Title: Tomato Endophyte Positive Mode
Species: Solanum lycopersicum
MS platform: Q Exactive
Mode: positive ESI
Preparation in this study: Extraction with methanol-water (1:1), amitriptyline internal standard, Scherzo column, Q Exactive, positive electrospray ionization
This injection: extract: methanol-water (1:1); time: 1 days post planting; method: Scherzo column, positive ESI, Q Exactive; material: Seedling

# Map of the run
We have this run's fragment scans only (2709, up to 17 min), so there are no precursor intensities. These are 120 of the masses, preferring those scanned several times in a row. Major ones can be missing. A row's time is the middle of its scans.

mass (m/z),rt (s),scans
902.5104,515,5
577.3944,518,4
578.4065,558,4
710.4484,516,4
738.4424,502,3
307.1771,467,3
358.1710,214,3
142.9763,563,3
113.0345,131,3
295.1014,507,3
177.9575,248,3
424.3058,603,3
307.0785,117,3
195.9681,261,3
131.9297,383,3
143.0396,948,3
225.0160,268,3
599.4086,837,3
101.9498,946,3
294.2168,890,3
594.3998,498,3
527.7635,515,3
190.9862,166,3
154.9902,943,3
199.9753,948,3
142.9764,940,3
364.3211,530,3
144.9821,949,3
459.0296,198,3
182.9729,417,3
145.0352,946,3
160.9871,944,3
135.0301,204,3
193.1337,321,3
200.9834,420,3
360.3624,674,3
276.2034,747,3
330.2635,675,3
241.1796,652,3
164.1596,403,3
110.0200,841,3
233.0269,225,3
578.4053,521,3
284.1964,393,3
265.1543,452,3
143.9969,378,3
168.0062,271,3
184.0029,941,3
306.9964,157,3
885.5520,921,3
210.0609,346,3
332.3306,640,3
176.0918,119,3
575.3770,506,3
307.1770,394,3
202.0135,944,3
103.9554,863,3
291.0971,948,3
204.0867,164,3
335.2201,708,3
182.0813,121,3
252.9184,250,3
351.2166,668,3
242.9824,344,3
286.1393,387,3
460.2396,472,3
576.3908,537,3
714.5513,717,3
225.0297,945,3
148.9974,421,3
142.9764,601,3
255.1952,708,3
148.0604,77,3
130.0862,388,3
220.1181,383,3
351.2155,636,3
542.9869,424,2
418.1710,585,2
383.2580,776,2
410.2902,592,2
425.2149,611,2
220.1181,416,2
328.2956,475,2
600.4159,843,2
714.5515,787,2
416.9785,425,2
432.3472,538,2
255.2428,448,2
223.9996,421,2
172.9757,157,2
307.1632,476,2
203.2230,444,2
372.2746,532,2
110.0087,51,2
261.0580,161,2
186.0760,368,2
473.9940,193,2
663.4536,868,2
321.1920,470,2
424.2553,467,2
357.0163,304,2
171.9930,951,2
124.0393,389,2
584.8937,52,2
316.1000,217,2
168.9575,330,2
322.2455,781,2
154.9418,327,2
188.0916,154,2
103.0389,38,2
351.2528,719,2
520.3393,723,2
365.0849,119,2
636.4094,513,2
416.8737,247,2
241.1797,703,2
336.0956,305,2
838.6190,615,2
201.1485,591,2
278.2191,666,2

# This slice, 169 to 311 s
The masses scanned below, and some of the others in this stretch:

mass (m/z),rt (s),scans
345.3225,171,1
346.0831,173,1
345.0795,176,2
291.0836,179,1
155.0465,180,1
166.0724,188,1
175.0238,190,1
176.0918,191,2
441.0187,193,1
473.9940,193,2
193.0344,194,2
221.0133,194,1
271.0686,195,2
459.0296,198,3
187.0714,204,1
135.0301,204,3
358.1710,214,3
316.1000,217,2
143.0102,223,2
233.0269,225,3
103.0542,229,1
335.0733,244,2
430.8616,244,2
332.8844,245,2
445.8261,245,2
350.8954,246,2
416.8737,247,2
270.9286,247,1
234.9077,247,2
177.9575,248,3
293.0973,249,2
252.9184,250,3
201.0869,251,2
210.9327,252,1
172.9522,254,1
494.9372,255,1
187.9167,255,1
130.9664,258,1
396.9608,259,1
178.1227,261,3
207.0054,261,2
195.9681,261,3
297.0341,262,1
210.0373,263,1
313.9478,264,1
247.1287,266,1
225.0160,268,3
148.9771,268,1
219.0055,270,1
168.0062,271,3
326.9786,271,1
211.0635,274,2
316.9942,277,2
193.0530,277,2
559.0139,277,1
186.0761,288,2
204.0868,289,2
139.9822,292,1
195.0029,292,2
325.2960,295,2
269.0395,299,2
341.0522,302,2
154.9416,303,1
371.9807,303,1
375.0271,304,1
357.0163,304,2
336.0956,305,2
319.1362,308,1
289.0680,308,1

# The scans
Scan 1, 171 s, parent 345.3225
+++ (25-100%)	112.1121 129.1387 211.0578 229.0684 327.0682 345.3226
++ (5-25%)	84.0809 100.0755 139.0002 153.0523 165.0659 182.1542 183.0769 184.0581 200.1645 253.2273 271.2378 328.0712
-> C18H41N4O2+; most likely C18H40N4O2 as [M+H]+. No structure assigned.

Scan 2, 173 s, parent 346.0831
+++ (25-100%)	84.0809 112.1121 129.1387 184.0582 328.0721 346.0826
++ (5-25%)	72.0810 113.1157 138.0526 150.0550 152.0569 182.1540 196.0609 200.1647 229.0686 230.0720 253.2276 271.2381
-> Losses from the precursor: H2O to 328.0721. By mass alone: 129.1387 C7H17N2+, 112.1121 C7H14N+, 84.0809 C5H10N+, 72.0810 C4H10N+. Ranked ion formulas (unconfirmed): C14H17N3NaO4S+, score 0.19.

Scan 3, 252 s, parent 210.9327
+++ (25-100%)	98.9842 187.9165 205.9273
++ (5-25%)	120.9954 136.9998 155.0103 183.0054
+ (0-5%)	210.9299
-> Likely inorganic or metal-containing ion.

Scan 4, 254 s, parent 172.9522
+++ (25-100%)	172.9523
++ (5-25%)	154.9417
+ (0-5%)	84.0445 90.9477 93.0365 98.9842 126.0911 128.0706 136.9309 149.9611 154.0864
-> Probably not a sample metabolite as such: iron adduct ion, FeC2H3N3O3+.

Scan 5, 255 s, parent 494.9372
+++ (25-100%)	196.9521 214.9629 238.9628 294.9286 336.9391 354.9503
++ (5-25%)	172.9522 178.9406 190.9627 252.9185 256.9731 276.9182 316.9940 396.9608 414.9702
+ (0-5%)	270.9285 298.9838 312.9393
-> Likely inorganic or metal-containing ion.

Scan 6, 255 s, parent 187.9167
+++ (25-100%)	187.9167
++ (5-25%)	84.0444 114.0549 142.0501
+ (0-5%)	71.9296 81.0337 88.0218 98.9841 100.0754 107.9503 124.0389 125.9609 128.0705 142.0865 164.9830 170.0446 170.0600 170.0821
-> Losses from the precursor: HPO3 to 107.9503.

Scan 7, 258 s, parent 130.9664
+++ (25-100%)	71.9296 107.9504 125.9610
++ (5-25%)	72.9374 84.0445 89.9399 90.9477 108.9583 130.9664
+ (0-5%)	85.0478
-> Likely inorganic or metal-containing ion.

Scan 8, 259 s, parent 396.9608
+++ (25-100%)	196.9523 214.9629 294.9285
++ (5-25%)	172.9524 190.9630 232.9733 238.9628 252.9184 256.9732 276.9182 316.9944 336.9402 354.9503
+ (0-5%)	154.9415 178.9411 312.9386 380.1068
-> Likely inorganic or metal-containing ion.

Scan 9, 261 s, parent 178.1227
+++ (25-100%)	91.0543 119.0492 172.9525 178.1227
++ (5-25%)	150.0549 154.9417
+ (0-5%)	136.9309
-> Best ion formula, uncertain: C11H16NO+.
Ranked candidates for C11H16NO [M]+: trimethyl(phenacyl)azanium, C[N+](C)(C)CC(=O)c1ccccc1, p=0.10 | (2-formylphenyl)methyl-trimethylazanium, C[N+](C)(C)Cc1ccccc1C=O, p=0.08 | [(E)-2-(4-hydroxyphenyl)ethenyl]-trimethylazanium, C[N+](C)(C)C=Cc1ccc(O)cc1, p=0.08 | trimethyl-(4-methylbenzoyl)azanium, Cc1ccc(C(=O)[N+](C)(C)C)cc1, p=0.04 | other, p=0.70
Peak assignments: m/z 91.0543 C7H7+ (loss of C4H9NO) | m/z 119.0492 C8H7O+ (loss of C3H9N) | m/z 178.1227 C11H16NO+ precursor

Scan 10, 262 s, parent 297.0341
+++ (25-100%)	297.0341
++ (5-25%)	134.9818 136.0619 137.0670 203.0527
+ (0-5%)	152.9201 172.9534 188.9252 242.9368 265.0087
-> Losses from the precursor: CH4O to 265.0087, C6H10O5 to 134.9818.

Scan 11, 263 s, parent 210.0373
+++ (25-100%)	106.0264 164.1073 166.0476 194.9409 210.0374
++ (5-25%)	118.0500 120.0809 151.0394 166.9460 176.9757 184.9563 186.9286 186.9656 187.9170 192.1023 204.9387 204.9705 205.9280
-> C7H9NNaO5+; most likely C7H9NO5 as [M+Na]+. No structure assigned.

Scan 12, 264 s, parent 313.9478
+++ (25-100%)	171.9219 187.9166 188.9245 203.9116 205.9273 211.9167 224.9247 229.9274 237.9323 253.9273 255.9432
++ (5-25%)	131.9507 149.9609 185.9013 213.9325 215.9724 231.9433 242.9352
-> Likely inorganic or metal-containing ion.

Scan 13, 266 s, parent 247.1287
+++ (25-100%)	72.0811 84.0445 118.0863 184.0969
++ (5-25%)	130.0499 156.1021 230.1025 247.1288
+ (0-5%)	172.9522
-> [M+H]+ of C10H18N2O5, probably gamma-glutamylvaline, CC(C)C(NC(=O)CCC(N)C(=O)O)C(=O)O. Likely class: Carboxylic acids and derivatives.
Ranked candidates for C10H18N2O5 [M+H]+: gamma-glutamylvaline, CC(C)C(NC(=O)CCC(N)C(=O)O)C(=O)O, p=0.71 | 2-amino-5-[[(1S)-1-carboxybutyl]amino]-5-oxopentanoic acid, CCCC(NC(=O)CCC(N)C(=O)O)C(=O)O, p=0.04 | other, p=0.25
Peak assignments: m/z 72.0811 C4H10N+ valine immonium | m/z 84.0445 C4H6NO+ | m/z 118.0863 C5H12NO2+ from *NC(C(=O)O)C(C)C | m/z 130.0499 C5H8NO3+ from *C(=O)CCC(N)C(=O)O | m/z 156.1021 C8H14NO2+ (loss of C2H5NO3) | m/z 184.0969 C9H14NO3+ (loss of CH5NO2) | m/z 230.1025 C10H16NO5+ (loss of NH3) | m/z 247.1288 C10H19N2O5+ precursor

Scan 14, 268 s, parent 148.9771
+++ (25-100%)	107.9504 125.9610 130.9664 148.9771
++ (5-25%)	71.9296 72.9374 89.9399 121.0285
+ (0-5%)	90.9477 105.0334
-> Probably not a sample metabolite as such: iron adduct ion, FeC2H7NO3+.

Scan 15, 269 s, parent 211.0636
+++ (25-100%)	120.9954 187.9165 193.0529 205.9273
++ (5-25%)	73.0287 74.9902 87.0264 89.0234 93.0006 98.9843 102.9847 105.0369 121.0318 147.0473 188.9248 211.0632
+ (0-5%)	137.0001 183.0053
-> C7H15O5S+; most likely C7H14O5S as [M+H]+. No structure assigned.
Peak assignments: m/z 73.0287 C3H5O2+ | m/z 74.9902 C2H3OS+ | m/z 87.0264 C4H7S+ | m/z 89.0234 C3H5O3+ | m/z 93.0006 C2H5O2S+ | m/z 102.9847 C3H3O2S+ | m/z 105.0369 C4H9OS+ | m/z 120.9954 C3H5O3S+ (loss of C4H10O2) | m/z 121.0318 C4H9O2S+ (loss of C3H6O3) | m/z 147.0473 C6H11O2S+ (loss of CH2O2 + H2O) | m/z 193.0529 C7H13O4S+ (loss of H2O) | m/z 211.0632 C7H15O5S+ precursor

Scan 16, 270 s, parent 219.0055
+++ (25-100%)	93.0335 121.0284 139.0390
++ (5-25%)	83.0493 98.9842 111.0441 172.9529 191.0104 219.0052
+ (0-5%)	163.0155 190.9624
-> C7H8O6P+; most likely C7H7O6P as [M+H]+. No structure assigned.
Peak assignments: m/z 83.0493 C5H7O+ | m/z 93.0335 C6H5O+ | m/z 98.9842 H4O4P+ | m/z 111.0441 C6H7O2+ | m/z 121.0284 C7H5O2+ (loss of H3PO4) | m/z 139.0390 C7H7O3+ (loss of HPO3) | m/z 163.0155 C5H8O4P+ (loss of C2O2) | m/z 191.0104 C6H8O5P+ (loss of CO) | m/z 219.0052 C7H8O6P+ precursor

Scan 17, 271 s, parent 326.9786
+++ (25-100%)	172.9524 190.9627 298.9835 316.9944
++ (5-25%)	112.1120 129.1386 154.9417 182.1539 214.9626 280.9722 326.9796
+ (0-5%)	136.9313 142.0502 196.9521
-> Likely inorganic or metal-containing ion.

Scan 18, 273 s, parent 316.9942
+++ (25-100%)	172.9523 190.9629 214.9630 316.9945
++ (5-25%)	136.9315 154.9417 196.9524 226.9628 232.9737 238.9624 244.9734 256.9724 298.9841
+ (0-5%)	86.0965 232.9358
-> Likely inorganic or metal-containing ion.

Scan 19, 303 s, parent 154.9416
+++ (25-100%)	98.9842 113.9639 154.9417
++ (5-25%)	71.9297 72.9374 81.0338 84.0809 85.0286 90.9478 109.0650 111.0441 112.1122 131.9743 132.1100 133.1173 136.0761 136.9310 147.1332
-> Losses from the precursor: H2O to 136.9310.

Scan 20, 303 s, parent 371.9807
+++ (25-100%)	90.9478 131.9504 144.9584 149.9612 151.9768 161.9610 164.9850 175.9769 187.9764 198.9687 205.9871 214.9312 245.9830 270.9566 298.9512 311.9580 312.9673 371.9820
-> Likely inorganic or metal-containing ion.

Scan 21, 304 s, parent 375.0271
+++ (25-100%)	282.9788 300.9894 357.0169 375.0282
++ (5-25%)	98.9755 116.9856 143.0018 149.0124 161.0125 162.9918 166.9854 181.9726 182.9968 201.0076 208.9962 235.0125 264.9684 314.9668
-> Likely metal adduct ion.

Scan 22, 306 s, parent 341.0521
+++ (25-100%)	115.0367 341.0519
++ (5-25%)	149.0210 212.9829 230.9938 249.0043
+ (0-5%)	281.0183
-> [M+Na]+ of C9H18O10S; probably O=S(=O)(O)CC1OC(OCC(O)CO)C(O)C(O)C1O or a near isomer. Likely class: Glycerolipids.
Peak assignments: m/z 115.0367 C3H8NaO3+ | m/z 249.0043 C6H10NaO7S+ (loss of C3H8O3) | m/z 341.0519 C9H18NaO10S+ precursor

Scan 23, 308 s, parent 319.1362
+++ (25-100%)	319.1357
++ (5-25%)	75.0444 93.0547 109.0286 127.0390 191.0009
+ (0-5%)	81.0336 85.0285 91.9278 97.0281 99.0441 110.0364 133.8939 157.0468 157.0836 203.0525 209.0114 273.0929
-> C12H24NaO8+; most likely C12H24O8 as [M+Na]+. No structure assigned. This scan alone may not settle the call.
Peak assignments: m/z 75.0444 C3H7O2+ | m/z 81.0336 C5H5O+ | m/z 85.0285 C4H5O2+ | m/z 93.0547 C3H9O3+ | m/z 97.0281 C5H5O2+ | m/z 99.0441 C5H7O2+ | m/z 109.0286 C6H5O2+ | m/z 110.0364 C6H6O2+• | m/z 127.0390 C6H7O3+ | m/z 157.0468 C5H10NaO4+ | m/z 157.0836 C6H14NaO3+ | m/z 203.0525 C6H12NaO6+ | m/z 319.1357 C12H24NaO8+ precursor

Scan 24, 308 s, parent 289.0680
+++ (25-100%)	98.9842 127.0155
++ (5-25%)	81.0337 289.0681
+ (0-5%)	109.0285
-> C8H18O9P+; most likely C8H17O9P as [M+H]+. No structure assigned.
Ranked candidates for C8H17O9P [M+H]+: ethyl (2,3,4,5,6-pentahydroxycyclohexyl) hydrogen phosphate, CCOP(=O)(O)OC1C(O)C(O)C(O)C(O)C1O, p=0.46 | other, p=0.54
Peak assignments: m/z 81.0337 C5H5O+ | m/z 98.9842 H4O4P+ | m/z 109.0285 C6H5O2+ | m/z 127.0155 C2H8O4P+ | m/z 289.0681 C8H18O9P+ precursor

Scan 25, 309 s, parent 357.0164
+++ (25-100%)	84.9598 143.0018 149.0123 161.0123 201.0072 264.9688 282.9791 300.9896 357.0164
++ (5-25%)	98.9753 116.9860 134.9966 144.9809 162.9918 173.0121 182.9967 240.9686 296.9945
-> Losses from the precursor: C2H4O2 to 296.9945. Ranked ion formulas (unconfirmed): C8H13N4O8S2+, score 0.10.

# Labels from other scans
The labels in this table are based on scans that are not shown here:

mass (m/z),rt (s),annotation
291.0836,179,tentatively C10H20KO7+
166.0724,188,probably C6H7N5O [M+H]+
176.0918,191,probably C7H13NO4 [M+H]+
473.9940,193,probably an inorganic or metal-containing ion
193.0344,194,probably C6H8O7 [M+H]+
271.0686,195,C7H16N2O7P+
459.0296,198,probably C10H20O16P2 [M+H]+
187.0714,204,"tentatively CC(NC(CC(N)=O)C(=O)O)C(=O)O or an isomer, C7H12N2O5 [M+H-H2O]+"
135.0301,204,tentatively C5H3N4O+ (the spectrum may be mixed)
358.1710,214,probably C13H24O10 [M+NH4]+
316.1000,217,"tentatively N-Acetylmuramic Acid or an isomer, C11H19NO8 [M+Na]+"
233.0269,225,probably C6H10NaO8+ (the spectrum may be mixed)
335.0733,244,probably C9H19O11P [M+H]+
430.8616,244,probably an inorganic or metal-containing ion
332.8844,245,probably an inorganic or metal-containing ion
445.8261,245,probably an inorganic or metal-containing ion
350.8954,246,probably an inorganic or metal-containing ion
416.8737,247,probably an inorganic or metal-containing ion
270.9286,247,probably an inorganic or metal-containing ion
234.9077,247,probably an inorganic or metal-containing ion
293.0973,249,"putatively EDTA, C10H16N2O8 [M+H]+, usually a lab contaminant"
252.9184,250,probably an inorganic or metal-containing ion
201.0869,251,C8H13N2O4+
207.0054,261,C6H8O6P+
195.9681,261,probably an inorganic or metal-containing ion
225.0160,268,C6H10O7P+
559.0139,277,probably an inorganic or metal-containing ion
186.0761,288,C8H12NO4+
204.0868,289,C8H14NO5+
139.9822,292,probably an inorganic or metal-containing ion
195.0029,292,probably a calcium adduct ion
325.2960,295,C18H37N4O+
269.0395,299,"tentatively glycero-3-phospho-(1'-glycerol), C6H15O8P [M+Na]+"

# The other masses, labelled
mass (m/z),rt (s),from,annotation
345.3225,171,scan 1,probably C18H40N4O2 [M+H]+
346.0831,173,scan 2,unknown
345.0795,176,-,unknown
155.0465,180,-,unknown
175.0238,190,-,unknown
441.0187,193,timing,probably [M+H-H2O]+ of the molecule that gives 459.0296 (C10H20O16P2)
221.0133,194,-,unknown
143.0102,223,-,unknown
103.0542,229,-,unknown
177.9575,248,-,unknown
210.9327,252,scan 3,probably an inorganic or metal-containing ion
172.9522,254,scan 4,probably an iron adduct ion
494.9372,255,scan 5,probably an inorganic or metal-containing ion
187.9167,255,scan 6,unknown
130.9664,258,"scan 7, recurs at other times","probably an inorganic or metal-containing ion (perhaps background, or a peak's tail)"
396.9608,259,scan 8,probably an inorganic or metal-containing ion
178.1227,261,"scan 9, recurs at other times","tentatively C11H16NO+ (perhaps background, or a peak's tail)"
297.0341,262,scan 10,unknown
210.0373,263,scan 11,probably C7H9NO5 [M+Na]+
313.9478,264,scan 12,probably an inorganic or metal-containing ion
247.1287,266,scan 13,"likely gamma-glutamylvaline, C10H18N2O5 [M+H]+"
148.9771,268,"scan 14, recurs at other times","probably an iron adduct ion (perhaps background, or a peak's tail)"
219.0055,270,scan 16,probably C7H7O6P [M+H]+
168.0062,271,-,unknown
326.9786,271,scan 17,probably an inorganic or metal-containing ion
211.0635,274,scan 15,probably C7H14O5S [M+H]+
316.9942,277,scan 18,probably an inorganic or metal-containing ion
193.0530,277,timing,probably [M+H-H2O]+ of the molecule that gives 211.0635 (C7H14O5S)
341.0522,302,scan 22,"likely O=S(=O)(O)CC1OC(OCC(O)CO)C(O)C(O)C1O or an isomer, C9H18O10S [M+Na]+"
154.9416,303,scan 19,unknown
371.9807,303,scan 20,probably an inorganic or metal-containing ion
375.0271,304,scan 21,probably a metal adduct ion
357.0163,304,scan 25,unknown
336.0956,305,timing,probably [M+NH4]+ of the molecule that gives 341.0522 (likely O=S(=O)(O)CC1OC(OCC(O)CO)C(O)C(O)C1O or an isomer)
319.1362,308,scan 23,probably C12H24O8 [M+Na]+
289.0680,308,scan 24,probably C8H17O9P [M+H]+

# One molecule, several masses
- At 198 s, 2 masses probably come from one molecule, C10H20O16P2: 459.0296 [M+H]+ and 441.0187 [M+H-H2O]+.
- At 274 s, 2 masses probably come from one molecule, C7H14O5S: 211.0635 [M+H]+ and 193.0530 [M+H-H2O]+.
- At 302 s, 2 masses probably come from one molecule, likely O=S(=O)(O)CC1OC(OCC(O)CO)C(O)C(O)C1O or an isomer (C9H18O10S): 341.0522 [M+Na]+ and 336.0956 [M+NH4]+.